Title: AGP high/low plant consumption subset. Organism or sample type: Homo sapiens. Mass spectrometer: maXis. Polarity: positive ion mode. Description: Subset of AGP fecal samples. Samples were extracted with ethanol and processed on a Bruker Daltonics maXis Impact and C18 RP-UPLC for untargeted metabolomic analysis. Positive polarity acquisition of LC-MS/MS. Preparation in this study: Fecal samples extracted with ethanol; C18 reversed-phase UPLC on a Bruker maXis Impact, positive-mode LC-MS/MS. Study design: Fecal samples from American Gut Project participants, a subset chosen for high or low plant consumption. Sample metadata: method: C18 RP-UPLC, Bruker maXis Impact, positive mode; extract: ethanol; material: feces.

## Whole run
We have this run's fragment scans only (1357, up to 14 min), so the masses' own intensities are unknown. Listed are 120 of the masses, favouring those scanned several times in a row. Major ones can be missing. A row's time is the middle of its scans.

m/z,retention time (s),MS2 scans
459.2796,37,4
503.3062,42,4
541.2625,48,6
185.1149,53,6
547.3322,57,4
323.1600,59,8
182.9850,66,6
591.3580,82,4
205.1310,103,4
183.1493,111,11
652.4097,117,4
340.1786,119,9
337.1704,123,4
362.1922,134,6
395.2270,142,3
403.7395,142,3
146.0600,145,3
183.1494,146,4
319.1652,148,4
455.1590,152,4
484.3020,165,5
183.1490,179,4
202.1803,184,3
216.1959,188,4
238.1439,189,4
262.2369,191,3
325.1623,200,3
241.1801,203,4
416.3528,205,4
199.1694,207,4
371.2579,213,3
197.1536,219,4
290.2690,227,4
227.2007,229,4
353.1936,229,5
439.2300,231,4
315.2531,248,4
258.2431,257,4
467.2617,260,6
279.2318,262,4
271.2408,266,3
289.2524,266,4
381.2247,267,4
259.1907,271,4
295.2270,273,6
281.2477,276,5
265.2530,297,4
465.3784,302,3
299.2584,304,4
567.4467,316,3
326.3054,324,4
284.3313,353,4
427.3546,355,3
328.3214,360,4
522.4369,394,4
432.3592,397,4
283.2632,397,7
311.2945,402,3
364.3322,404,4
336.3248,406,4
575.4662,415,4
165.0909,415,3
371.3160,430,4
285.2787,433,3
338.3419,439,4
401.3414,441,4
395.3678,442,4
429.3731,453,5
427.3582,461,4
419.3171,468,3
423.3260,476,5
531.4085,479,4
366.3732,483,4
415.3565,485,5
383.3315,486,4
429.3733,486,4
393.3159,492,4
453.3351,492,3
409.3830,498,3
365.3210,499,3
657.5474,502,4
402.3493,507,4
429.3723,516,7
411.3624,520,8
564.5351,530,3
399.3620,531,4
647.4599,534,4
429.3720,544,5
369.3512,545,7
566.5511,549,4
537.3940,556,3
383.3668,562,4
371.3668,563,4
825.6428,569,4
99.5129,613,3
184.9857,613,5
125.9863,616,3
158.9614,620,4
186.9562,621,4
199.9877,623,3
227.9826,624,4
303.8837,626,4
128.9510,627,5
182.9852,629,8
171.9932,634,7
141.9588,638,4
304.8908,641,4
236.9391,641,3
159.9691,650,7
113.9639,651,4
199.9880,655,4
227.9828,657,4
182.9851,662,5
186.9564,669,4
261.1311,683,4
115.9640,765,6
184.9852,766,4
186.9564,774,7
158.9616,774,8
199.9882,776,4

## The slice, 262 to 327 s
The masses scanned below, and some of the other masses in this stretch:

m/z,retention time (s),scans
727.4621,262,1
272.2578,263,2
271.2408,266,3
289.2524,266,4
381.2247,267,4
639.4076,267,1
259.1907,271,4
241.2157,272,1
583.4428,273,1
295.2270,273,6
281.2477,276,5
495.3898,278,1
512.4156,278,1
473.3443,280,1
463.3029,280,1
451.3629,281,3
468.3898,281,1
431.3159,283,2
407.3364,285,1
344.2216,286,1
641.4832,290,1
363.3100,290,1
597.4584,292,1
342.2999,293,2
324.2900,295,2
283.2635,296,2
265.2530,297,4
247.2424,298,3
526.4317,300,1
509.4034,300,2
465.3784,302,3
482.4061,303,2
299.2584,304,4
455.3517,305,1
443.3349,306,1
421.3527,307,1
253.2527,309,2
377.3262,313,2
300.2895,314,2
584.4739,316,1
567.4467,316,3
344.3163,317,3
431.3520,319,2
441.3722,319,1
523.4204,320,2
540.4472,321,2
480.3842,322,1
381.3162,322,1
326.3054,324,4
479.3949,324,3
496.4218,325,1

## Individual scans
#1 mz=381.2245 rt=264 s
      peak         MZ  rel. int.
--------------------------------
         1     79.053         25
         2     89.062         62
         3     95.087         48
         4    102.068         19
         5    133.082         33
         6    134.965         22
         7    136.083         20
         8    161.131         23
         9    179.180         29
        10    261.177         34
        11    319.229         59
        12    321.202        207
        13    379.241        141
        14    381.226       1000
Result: The ion is C19H34NaO6+. This scan alone may not settle the call.

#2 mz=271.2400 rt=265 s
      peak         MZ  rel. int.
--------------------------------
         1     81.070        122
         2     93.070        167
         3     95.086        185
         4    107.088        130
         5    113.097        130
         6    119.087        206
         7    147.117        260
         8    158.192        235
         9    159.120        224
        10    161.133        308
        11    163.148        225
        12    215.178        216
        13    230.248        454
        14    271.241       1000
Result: Losses from the precursor: C4H8 to 215.178. By mass alone: 163.148 C12H19+, 147.117 C11H15+, 95.086 C7H11+, 93.070 C7H9+, 81.070 C6H9+. No formula scored well. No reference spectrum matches.

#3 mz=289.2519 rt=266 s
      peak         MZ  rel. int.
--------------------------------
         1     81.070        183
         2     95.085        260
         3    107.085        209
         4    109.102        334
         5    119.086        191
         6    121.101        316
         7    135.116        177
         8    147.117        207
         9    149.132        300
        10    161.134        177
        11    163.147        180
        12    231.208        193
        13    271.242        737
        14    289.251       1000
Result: Losses from the precursor: H2O to 271.242. By mass alone: 149.132 C11H17+, 147.117 C11H15+, 135.116 C10H15+, 121.101 C9H13+, 119.086 C9H11+, 107.085 C8H11+, 95.085 C7H11+, 81.070 C6H9+. No formula scored well. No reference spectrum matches.

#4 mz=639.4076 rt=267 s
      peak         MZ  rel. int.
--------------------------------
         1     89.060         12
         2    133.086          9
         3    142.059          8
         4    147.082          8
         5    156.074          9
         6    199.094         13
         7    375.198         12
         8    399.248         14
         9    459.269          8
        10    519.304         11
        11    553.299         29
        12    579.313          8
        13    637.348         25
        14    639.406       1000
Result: By mass alone: 133.086 C6H13O3+, 89.060 C4H9O2+. Often a marker: 133.086 (polyethylene glycol unit), 89.060 (polyethylene glycol unit); isomers are possible. No formula scored well. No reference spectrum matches.

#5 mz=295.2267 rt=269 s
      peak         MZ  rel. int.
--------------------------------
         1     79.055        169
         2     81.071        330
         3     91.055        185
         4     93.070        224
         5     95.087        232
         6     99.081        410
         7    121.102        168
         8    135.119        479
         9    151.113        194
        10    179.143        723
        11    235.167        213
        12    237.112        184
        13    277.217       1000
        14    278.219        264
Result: The ion is C18H31O3+. This scan alone may not settle the call.
Peak assignments: 79.055 C6H7+; 81.071 C6H9+; 91.055 C7H7+; 93.070 C7H9+; 95.087 C7H11+; 99.081 C6H11O+; 121.102 C9H13+; 179.143 C12H19O+; 277.217 C18H29O2+

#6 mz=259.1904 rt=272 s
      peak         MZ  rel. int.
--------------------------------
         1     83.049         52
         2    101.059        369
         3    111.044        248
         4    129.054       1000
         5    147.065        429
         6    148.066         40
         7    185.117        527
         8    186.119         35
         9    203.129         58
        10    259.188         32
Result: dibutyladipate, C14H26O4, [M+H]+, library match (level 2). SMILES CCCCOC(=O)CCCCC(=O)OCCCC.
Peak assignments: 83.049 C5H7O+; 101.059 C5H9O2+; 111.044 C6H7O2+; 129.054 C6H9O3+; 147.065 C6H11O4+; 185.117 C10H17O3+; 203.129 C10H19O4+; 259.188 C14H27O4+ (precursor)

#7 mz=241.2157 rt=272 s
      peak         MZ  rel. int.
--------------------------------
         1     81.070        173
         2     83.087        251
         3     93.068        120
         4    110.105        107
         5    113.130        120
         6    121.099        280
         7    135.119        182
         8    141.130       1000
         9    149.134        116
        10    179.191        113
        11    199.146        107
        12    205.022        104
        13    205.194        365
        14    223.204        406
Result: Ion formula probably C15H29O2+. Much of the strong signal is not assigned to this ion.

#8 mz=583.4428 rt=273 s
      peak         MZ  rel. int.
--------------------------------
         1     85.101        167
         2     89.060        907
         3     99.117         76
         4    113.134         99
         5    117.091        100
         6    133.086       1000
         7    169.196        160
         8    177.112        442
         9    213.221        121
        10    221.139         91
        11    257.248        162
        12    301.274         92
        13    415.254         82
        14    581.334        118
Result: [M+H]+ of C30H62O10; a weak lead is Polidocanol, CCCCCCCCCCCCOCCOCCOCCOCCOCCOCCOCCOCCOCCO or something close to it.
Peak assignments: 85.101 C6H13+; 89.060 C4H9O2+; 99.117 C7H15+; 113.134 C8H17+; 117.091 C6H13O2+; 133.086 C6H13O3+; 169.196 C12H25+; 177.112 C8H17O4+; 213.221 C14H29O+; 221.139 C10H21O5+; 257.248 C16H33O2+; 301.274 C18H37O3+; 415.254 C18H39O10+

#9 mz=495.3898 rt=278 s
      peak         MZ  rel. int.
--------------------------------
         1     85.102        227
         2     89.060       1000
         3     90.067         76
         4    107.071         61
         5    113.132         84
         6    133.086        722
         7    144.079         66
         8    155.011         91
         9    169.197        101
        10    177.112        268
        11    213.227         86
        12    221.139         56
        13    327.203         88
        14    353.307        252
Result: Likely formula C26H54O8 ([M+H]+, ion C26H55O8+). Likely class: Organooxygen compounds.
Peak assignments: 85.102 C6H13+; 89.060 C4H9O2+; 107.071 C4H11O3+; 113.132 C8H17+; 133.086 C6H13O3+; 177.112 C8H17O4+; 221.139 C10H21O5+

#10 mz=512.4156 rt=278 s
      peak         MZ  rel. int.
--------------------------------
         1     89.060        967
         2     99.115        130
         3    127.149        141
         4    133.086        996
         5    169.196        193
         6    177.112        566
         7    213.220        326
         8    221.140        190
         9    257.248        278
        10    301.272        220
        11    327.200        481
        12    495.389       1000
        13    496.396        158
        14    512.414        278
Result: Elutes with scan 9, and the two masses fit one molecule, C26H54O8, as [M+H]+ there and [M+NH4]+ here. [M+NH4]+ of C26H54O8; a weak lead is Dodecylheptaglycol, CCCCCCCCCCCCOCCOCCOCCOCCOCCOCCOCCO or something close to it. Likely class: Organooxygen compounds.
Peak assignments: 89.060 C4H9O2+; 127.149 C9H19+; 133.086 C6H13O3+; 169.196 C12H25+; 177.112 C8H17O4+; 221.140 C13H19NO2+•; 257.248 C16H33O2+; 495.389 C26H55O8+; 512.414 C26H58NO8+ (precursor)

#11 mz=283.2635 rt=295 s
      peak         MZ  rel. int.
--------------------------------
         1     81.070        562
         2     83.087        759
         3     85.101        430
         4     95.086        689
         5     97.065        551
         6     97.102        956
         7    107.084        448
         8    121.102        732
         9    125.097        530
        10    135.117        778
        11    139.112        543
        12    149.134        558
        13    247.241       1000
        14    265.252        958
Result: The ion is C18H35O2+.
Peak assignments: 81.070 C6H9+; 85.101 C6H13+; 95.086 C7H11+; 97.065 C6H9O+; 97.102 C7H13+; 121.102 C9H13+; 125.097 C8H13O+; 135.117 C10H15+; 139.112 C9H15O+; 247.241 C18H31+; 265.252 C18H33O+

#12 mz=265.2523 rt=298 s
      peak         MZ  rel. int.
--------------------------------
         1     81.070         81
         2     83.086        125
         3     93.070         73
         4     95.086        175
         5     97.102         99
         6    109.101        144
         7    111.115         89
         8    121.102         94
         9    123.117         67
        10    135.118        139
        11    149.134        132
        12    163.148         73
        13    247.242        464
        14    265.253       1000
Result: The ion is C18H33O+. Likely class: Fatty Acyls.
Peak assignments: 81.070 C6H9+; 83.086 C6H11+; 93.070 C7H9+; 95.086 C7H11+; 97.102 C7H13+; 109.101 C8H13+; 121.102 C9H13+; 123.117 C9H15+; 135.118 C10H15+; 163.148 C12H19+; 247.242 C18H31+; 265.253 C18H33O+ (precursor)

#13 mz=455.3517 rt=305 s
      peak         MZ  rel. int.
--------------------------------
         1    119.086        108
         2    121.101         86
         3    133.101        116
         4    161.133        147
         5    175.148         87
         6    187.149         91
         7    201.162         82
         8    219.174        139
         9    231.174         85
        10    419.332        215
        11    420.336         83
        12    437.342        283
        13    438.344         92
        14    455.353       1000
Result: Likely formula C30H46O3 ([M+H]+, ion C30H47O3+).
Peak assignments: 119.086 C9H11+; 121.101 C9H13+; 133.101 C10H13+; 161.133 C12H17+; 175.148 C13H19+; 187.149 C14H19+; 219.174 C15H23O+; 231.174 C16H23O+; 419.332 C30H43O+; 437.342 C30H45O2+; 455.353 C30H47O3+ (precursor)

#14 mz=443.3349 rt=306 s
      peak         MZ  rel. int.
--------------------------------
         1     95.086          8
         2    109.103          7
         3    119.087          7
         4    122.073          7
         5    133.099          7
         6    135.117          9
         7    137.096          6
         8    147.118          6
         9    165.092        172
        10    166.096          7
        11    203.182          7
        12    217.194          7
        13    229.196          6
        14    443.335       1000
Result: Likely formula C23H48O6 ([M+Na]+, ion C23H48NaO6+). Likely class: Organooxygen compounds. Another ion of the same compound would help confirm this.
Peak assignments: 95.086 C7H11+; 135.117 C10H15+; 165.092 C10H13O2+; 217.194 C16H25+; 443.335 C23H48NaO6+ (precursor)

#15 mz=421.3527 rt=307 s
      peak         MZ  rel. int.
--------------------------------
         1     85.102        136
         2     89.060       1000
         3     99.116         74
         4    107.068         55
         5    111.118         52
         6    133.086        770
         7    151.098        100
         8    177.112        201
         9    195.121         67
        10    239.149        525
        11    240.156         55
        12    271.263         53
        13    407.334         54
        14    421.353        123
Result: Elutes with scan 14, and together they fit one molecule, C23H48O6, as [M+Na]+ there and [M+H]+ here. [M+H]+ of C23H48O6; a weak lead is 2-[2-[2-[2-(2-tridecoxyethoxy)ethoxy]ethoxy]ethoxy]ethanol, CCCCCCCCCCCCCOCCOCCOCCOCCOCCO or something close to it. Likely class: Organooxygen compounds.
Peak assignments: 85.102 C6H13+; 99.116 C7H15+; 151.098 C6H15O4+; 239.149 C10H23O6+; 271.263 C17H35O2+; 421.353 C23H49O6+ (precursor)
Candidates for C23H48O6 [M+H]+, with the chance of each: 2-[2-[2-[2-(2-tridecoxyethoxy)ethoxy]ethoxy]ethoxy]ethanol, CCCCCCCCCCCCCOCCOCCOCCOCCOCCO 0.27; CC(C)CC(C)CC(C)CC(C)COCCOCCOCCOCCOCCO 0.04; CC(C)CC(C)CCCC(C)CCOCCOCCOCCOCCOCCO 0.03; not listed 0.66

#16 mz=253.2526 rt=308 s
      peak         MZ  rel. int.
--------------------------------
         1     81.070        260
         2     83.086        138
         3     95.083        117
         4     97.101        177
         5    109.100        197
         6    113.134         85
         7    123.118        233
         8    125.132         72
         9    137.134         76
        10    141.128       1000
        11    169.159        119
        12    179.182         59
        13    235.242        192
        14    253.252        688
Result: The ion is C17H33O+. May be an in-source fragment.
Peak assignments: 81.070 C6H9+; 83.086 C6H11+; 97.101 C7H13+; 125.132 C9H17+; 141.128 C9H17O+; 169.159 C11H21O+; 235.242 C17H31+; 253.252 C17H33O+ (precursor)

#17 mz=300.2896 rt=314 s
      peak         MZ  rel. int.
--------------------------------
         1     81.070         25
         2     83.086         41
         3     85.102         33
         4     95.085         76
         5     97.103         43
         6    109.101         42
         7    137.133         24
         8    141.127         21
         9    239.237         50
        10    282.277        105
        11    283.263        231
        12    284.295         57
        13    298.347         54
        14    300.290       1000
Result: The ion is C18H38NO2+. Likely class: Organonitrogen compounds.
Peak assignments: 81.070 C6H9+; 83.086 C6H11+; 95.085 C7H11+; 109.101 C8H13+; 137.133 C10H17+; 141.127 C9H17O+; 239.237 C16H31O+; 283.263 C18H35O2+; 300.290 C18H38NO2+ (precursor)

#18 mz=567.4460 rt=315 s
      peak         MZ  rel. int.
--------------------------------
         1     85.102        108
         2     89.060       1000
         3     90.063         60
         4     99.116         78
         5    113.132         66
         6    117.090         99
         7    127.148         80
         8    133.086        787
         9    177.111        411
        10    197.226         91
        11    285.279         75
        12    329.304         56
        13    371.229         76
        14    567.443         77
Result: Likely formula C30H62O9 ([M+H]+, ion C30H63O9+). Likely class: Organooxygen compounds.
Peak assignments: 85.102 C6H13+; 89.060 C4H9O2+; 99.116 C7H15+; 113.132 C8H17+; 117.090 C6H13O2+; 127.148 C9H19+; 133.086 C6H13O3+; 197.226 C14H29+; 285.279 C18H37O2+; 371.229 C16H35O9+; 567.443 C30H63O9+ (precursor)
Candidates for C30H62O9 [M+H]+, with the chance of each: CCCCCCCCCCCCCCOCCOCCOCCOCCOCCOCCOCCOCCO 0.49; not listed 0.51

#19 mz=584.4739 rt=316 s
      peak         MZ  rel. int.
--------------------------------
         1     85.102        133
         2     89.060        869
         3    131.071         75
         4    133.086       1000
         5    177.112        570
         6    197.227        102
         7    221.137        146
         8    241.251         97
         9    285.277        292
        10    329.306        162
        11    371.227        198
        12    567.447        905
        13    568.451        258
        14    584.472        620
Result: Elutes with scan 18, and together they fit one molecule, C30H62O9, as [M+H]+ there and [M+NH4]+ here. [M+NH4]+ of C30H62O9; a weak lead is CCCCCCCCCCCCCCOCCOCCOCCOCCOCCOCCOCCOCCO or something close to it.
Peak assignments: 85.102 C6H13+; 89.060 C4H9O2+; 131.071 C6H11O3+; 133.086 C6H13O3+; 177.112 C8H17O4+; 197.227 C14H29+; 371.227 C16H35O9+; 567.447 C30H63O9+; 584.472 C30H66NO9+ (precursor)
Candidates for C30H62O9 [M+NH4]+, with the chance of each: CCCCCCCCCCCCCCOCCOCCOCCOCCOCCOCCOCCOCCO 0.42; not listed 0.58

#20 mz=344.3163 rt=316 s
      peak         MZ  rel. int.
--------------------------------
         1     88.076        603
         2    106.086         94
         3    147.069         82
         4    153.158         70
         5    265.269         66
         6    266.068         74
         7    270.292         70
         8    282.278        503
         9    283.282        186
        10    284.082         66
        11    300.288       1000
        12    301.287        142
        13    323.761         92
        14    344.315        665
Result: Ion formula probably C20H42NO3+.

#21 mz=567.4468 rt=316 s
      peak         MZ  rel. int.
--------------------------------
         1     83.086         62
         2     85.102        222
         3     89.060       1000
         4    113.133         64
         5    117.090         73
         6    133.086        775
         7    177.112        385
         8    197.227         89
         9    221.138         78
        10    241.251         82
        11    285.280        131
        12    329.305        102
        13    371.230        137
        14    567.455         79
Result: Comes out with scan 19, and together they fit one molecule, C30H62O9, as [M+NH4]+ there and [M+H]+ here. That would make the ion C30H63O9+.
Peak assignments: 83.086 C6H11+; 85.102 C6H13+; 89.060 C4H9O2+; 113.133 C8H17+; 117.090 C6H13O2+; 133.086 C6H13O3+; 177.112 C8H17O4+; 197.227 C14H29+; 221.138 C10H21O5+; 285.280 C18H37O2+; 329.305 C20H41O3+; 371.230 C16H35O9+
Candidates for C30H62O9 [M+H]+, with the chance of each: CCCCCCCCCCCCCCOCCOCCOCCOCCOCCOCCOCCOCCO 0.49; not listed 0.51

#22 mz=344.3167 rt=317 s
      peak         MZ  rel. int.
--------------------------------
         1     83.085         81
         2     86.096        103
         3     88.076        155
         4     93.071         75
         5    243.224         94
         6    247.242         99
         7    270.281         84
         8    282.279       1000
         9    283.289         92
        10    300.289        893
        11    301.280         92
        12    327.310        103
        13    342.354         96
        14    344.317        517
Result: The ion is C20H42NO3+.
Peak assignments: 83.085 C6H11+; 86.096 C5H12N+; 88.076 C4H10NO+; 93.071 C7H9+; 247.242 C18H31+; 282.279 C18H36NO+; 300.289 C18H38NO2+; 344.317 C20H42NO3+ (precursor)
Candidates for C20H41NO3 [M+H]+, with the chance of each: N-[2-(2-hydroxyethoxy)ethyl]hexadecanamide, CCCCCCCCCCCCCCCC(=O)NCCOCCO 0.14; not listed 0.86

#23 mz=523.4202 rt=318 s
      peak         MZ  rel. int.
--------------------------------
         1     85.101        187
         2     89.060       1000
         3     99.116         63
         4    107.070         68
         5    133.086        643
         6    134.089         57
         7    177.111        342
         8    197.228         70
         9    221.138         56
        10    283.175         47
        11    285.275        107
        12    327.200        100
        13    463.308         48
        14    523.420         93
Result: Likely formula C28H58O8 ([M+H]+, ion C28H59O8+). Likely class: Organooxygen compounds. This scan alone may not settle the call.
Peak assignments: 85.101 C6H13+; 107.070 C4H11O3+; 283.175 C12H27O7+; 327.200 C14H31O8+; 523.420 C28H59O8+ (precursor)
Candidates for C28H58O8 [M+H]+, with the chance of each: CCCCCCCCCCCCCCOCCOCCOCCOCCOCCOCCOCCO 0.43; not listed 0.57

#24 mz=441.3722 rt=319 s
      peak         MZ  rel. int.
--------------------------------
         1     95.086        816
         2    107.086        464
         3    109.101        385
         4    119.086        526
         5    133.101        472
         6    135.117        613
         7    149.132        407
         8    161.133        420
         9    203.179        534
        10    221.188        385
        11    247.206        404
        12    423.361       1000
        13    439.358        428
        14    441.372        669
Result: The ion is C30H49O2+. Likely class: Prenol lipids.
Peak assignments: 95.086 C7H11+; 107.086 C8H11+; 109.101 C8H13+; 119.086 C9H11+; 133.101 C10H13+; 135.117 C10H15+; 149.132 C11H17+; 161.133 C12H17+; 203.179 C15H23+; 247.206 C17H27O+; 423.361 C30H47O+; 441.372 C30H49O2+ (precursor)

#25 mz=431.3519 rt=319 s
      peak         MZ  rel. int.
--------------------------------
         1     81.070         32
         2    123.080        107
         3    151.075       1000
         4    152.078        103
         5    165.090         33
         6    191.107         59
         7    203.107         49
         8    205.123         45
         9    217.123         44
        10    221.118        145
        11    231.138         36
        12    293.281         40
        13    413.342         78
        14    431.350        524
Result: The ion is C28H47O3+. Likely class: Prenol lipids.
Peak assignments: 123.080 C8H11O+; 151.075 C9H11O2+; 191.107 C12H15O2+; 203.107 C13H15O2+; 205.123 C13H17O2+; 217.123 C14H17O2+; 221.118 C13H17O3+; 413.342 C28H45O2+; 431.350 C28H47O3+ (precursor)

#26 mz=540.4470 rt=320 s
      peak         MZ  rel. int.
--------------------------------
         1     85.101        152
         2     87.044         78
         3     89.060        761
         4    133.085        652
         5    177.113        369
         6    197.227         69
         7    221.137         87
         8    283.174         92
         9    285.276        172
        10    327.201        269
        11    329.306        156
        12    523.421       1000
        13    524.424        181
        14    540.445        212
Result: Comes out with scan 23, and together they fit one molecule, C28H58O8, as [M+H]+ there and [M+NH4]+ here. [M+NH4]+ of C28H58O8; a weak lead is CCCCCCCCCCCCCCOCCOCCOCCOCCOCCOCCOCCO or something close to it. Likely class: Organooxygen compounds.
Peak assignments: 85.101 C6H13+; 87.044 C4H7O2+; 197.227 C14H29+; 283.174 C12H27O7+; 327.201 C14H31O8+; 523.421 C28H59O8+; 540.445 C28H62NO8+ (precursor)
Candidates for C28H58O8 [M+NH4]+, with the chance of each: CCCCCCCCCCCCCCOCCOCCOCCOCCOCCOCCOCCO 0.47; not listed 0.53

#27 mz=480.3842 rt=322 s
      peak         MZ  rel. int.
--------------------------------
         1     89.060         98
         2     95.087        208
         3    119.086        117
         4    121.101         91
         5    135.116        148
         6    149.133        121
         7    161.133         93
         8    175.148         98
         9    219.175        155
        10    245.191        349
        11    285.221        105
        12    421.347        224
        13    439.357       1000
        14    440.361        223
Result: Formula candidates: C32H50NO2+, score 0.70. Under C32H50NO2+: fragment formulas: 439.357 C30H47O2+, 421.347 C30H45O+, 285.221 C20H29O+, 245.191 C17H25O+, 219.175 C15H23O+, 175.148 C13H19+, 161.133 C12H17+, 149.133 C11H17+, 135.116 C10H15+, 121.101 C9H13+, 119.086 C9H11+, 95.087 C7H11+. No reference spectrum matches.

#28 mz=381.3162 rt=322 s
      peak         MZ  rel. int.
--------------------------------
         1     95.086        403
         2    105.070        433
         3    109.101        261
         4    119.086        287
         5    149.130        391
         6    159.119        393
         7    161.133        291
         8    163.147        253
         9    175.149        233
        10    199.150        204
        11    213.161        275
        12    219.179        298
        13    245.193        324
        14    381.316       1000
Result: By mass alone: 161.133 C12H17+, 119.086 C9H11+, 109.101 C8H13+, 105.070 C8H9+. No formula scored well. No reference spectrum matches.

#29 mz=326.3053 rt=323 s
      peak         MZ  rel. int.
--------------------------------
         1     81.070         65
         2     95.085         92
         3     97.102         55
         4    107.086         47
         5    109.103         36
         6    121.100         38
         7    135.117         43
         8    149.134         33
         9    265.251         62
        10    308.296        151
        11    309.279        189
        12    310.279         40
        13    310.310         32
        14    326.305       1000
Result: Tentatively the lipid NAE 18:1 (C20H39NO2, [M+H]+).
Peak assignments: 81.070 C6H9+; 95.085 C7H11+; 107.086 C8H11+; 121.100 C9H13+; 135.117 C10H15+; 308.296 C20H38NO+; 309.279 C20H37O2+; 326.305 C20H40NO2+ (precursor)

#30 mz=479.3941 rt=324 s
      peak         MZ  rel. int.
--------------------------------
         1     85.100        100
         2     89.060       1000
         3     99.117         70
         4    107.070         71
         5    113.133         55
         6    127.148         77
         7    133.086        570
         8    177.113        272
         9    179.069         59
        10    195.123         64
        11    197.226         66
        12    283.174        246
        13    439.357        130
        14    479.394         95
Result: [M+H]+ of C26H54O7; a weak lead is 3,6,9,12,15,18-Hexaoxadotriacontan-1-ol, CCCCCCCCCCCCCCOCCOCCOCCOCCOCCOCCO or something close to it. Likely class: Organooxygen compounds.
Peak assignments: 85.100 C6H13+; 99.117 C7H15+; 107.070 C4H11O3+; 113.133 C8H17+; 127.148 C9H19+; 195.123 C8H19O5+; 197.226 C14H29+; 283.174 C12H27O7+; 479.394 C26H55O7+ (precursor)
Candidates for C26H54O7 [M+H]+, with the chance of each: 3,6,9,12,15,18-Hexaoxadotriacontan-1-ol, CCCCCCCCCCCCCCOCCOCCOCCOCCOCCOCCO 0.35; not listed 0.65

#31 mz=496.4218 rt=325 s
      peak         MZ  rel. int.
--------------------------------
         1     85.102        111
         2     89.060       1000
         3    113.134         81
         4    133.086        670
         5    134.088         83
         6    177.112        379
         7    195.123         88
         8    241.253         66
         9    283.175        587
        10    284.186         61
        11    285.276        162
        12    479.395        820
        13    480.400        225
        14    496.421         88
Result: Appears at about the same time as scan 30, and the two masses fit one molecule, C26H54O7, as [M+H]+ there and [M+NH4]+ here. [M+NH4]+ of C26H54O7; a weak lead is 3,6,9,12,15,18-Hexaoxadotriacontan-1-ol, CCCCCCCCCCCCCCOCCOCCOCCOCCOCCOCCO or something close to it. Likely class: Organooxygen compounds.
Peak assignments: 85.102 C6H13+; 195.123 C8H19O5+; 241.253 C16H33O+; 283.175 C12H27O7+; 479.395 C26H55O7+; 496.421 C26H58NO7+ (precursor)
Candidates for C26H54O7 [M+NH4]+, with the chance of each: 3,6,9,12,15,18-Hexaoxadotriacontan-1-ol, CCCCCCCCCCCCCCOCCOCCOCCOCCOCCOCCO 0.38; not listed 0.62

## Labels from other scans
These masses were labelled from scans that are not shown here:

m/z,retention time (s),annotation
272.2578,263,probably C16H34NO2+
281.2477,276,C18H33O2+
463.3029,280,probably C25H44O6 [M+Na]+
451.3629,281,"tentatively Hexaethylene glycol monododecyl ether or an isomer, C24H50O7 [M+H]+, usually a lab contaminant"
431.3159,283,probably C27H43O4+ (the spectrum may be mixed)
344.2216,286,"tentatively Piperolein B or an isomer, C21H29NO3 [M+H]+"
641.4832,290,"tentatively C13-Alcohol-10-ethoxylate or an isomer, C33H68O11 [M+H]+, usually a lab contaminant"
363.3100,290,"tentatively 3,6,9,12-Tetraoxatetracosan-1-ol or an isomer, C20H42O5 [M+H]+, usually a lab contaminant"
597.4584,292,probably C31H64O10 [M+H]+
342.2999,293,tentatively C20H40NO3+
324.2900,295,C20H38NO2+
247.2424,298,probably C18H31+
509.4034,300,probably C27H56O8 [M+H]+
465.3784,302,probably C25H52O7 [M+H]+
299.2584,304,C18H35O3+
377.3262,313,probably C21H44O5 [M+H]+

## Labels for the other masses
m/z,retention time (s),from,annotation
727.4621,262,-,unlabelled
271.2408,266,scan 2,unlabelled
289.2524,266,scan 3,unlabelled
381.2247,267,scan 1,probably C19H34NaO6+
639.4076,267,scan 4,unlabelled
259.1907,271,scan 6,"putatively dibutyladipate, C14H26O4 [M+H]+, usually a lab contaminant"
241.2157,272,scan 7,tentatively C15H29O2+ (the spectrum may be mixed)
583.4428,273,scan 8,"tentatively Polidocanol or an isomer, C30H62O10 [M+H]+, usually a lab contaminant"
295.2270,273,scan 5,probably C18H31O3+
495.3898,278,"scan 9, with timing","probably [M+H]+ of the molecule that gives 512.4156 (tentatively Dodecylheptaglycol or an isomer), usually a lab contaminant"
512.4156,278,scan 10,"tentatively Dodecylheptaglycol or an isomer, C26H54O8 [M+NH4]+, usually a lab contaminant"
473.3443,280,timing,"probably [M+Na]+ of the molecule that gives 451.3629 (tentatively Hexaethylene glycol monododecyl ether or an isomer), usually a lab contaminant"
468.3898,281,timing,"probably [M+NH4]+ of the molecule that gives 451.3629 (tentatively Hexaethylene glycol monododecyl ether or an isomer), usually a lab contaminant"
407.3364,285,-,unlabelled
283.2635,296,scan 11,C18H35O2+
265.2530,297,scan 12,C18H33O+
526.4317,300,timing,probably [M+NH4]+ of the molecule that gives 509.4034 (C27H56O8)
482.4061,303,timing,probably [M+NH4]+ of the molecule that gives 465.3784 (C25H52O7)
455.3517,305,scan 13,probably C30H46O3 [M+H]+
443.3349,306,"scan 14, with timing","probably [M+Na]+ of the molecule that gives 421.3527 (C23H48O6), usually a lab contaminant"
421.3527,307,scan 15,"tentatively 2-[2-[2-[2-(2-tridecoxyethoxy)ethoxy]ethoxy]ethoxy]ethanol or an isomer, C23H48O6 [M+H]+, usually a lab contaminant"
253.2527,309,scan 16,probably C17H33O+
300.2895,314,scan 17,C18H38NO2+
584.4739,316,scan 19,"tentatively CCCCCCCCCCCCCCOCCOCCOCCOCCOCCOCCOCCOCCO or an isomer, C30H62O9 [M+NH4]+, usually a lab contaminant"
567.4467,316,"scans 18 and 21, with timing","probably [M+H]+ of the molecule that gives 584.4739 (tentatively CCCCCCCCCCCCCCOCCOCCOCCOCCOCCOCCOCCOCCO or an isomer), usually a lab contaminant"
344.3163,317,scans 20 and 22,tentatively C20H42NO3+
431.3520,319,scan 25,C28H47O3+
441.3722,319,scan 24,C30H49O2+
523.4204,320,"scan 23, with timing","probably [M+H]+ of the molecule that gives 540.4472 (tentatively CCCCCCCCCCCCCCOCCOCCOCCOCCOCCOCCOCCO or an isomer), usually a lab contaminant"
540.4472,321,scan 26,"tentatively CCCCCCCCCCCCCCOCCOCCOCCOCCOCCOCCOCCO or an isomer, C28H58O8 [M+NH4]+, usually a lab contaminant"
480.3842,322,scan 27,unlabelled
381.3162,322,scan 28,unlabelled
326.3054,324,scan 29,"tentatively NAE 18:1, C20H39NO2 [M+H]+"
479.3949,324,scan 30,"tentatively 3,6,9,12,15,18-Hexaoxadotriacontan-1-ol or an isomer, C26H54O7 [M+H]+, usually a lab contaminant"
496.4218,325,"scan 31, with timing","probably [M+NH4]+ of the molecule that gives 479.3949 (tentatively 3,6,9,12,15,18-Hexaoxadotriacontan-1-ol or an isomer), usually a lab contaminant"

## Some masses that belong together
- At 278 s, 2 masses probably come from one molecule, tentatively Dodecylheptaglycol or an isomer (C26H54O8), usually a lab contaminant: 512.4156 [M+NH4]+ and 495.3898 [M+H]+.
- At 281 s, 3 masses probably come from one molecule, tentatively Hexaethylene glycol monododecyl ether or an isomer (C24H50O7), usually a lab contaminant: 451.3629 [M+H]+, 473.3443 [M+Na]+ and 468.3898 [M+NH4]+.
- At 300 s, 2 masses probably come from one molecule, C27H56O8: 509.4034 [M+H]+ and 526.4317 [M+NH4]+.
- At 302 s, 2 masses probably come from one molecule, C25H52O7: 465.3784 [M+H]+ and 482.4061 [M+NH4]+.
- At 307 s, 2 masses probably come from one molecule, tentatively 2-[2-[2-[2-(2-tridecoxyethoxy)ethoxy]ethoxy]ethoxy]ethanol or an isomer (C23H48O6), usually a lab contaminant: 421.3527 [M+H]+ and 443.3349 [M+Na]+.
- At 316 s, 2 masses probably come from one molecule, tentatively CCCCCCCCCCCCCCOCCOCCOCCOCCOCCOCCOCCOCCO or an isomer (C30H62O9), usually a lab contaminant: 584.4739 [M+NH4]+ and 567.4467 [M+H]+.
- At 321 s, 2 masses probably come from one molecule, tentatively CCCCCCCCCCCCCCOCCOCCOCCOCCOCCOCCOCCO or an isomer (C28H58O8), usually a lab contaminant: 540.4472 [M+NH4]+ and 523.4204 [M+H]+.
- At 324 s, 2 masses probably come from one molecule, tentatively 3,6,9,12,15,18-Hexaoxadotriacontan-1-ol or an isomer (C26H54O7), usually a lab contaminant: 479.3949 [M+H]+ and 496.4218 [M+NH4]+.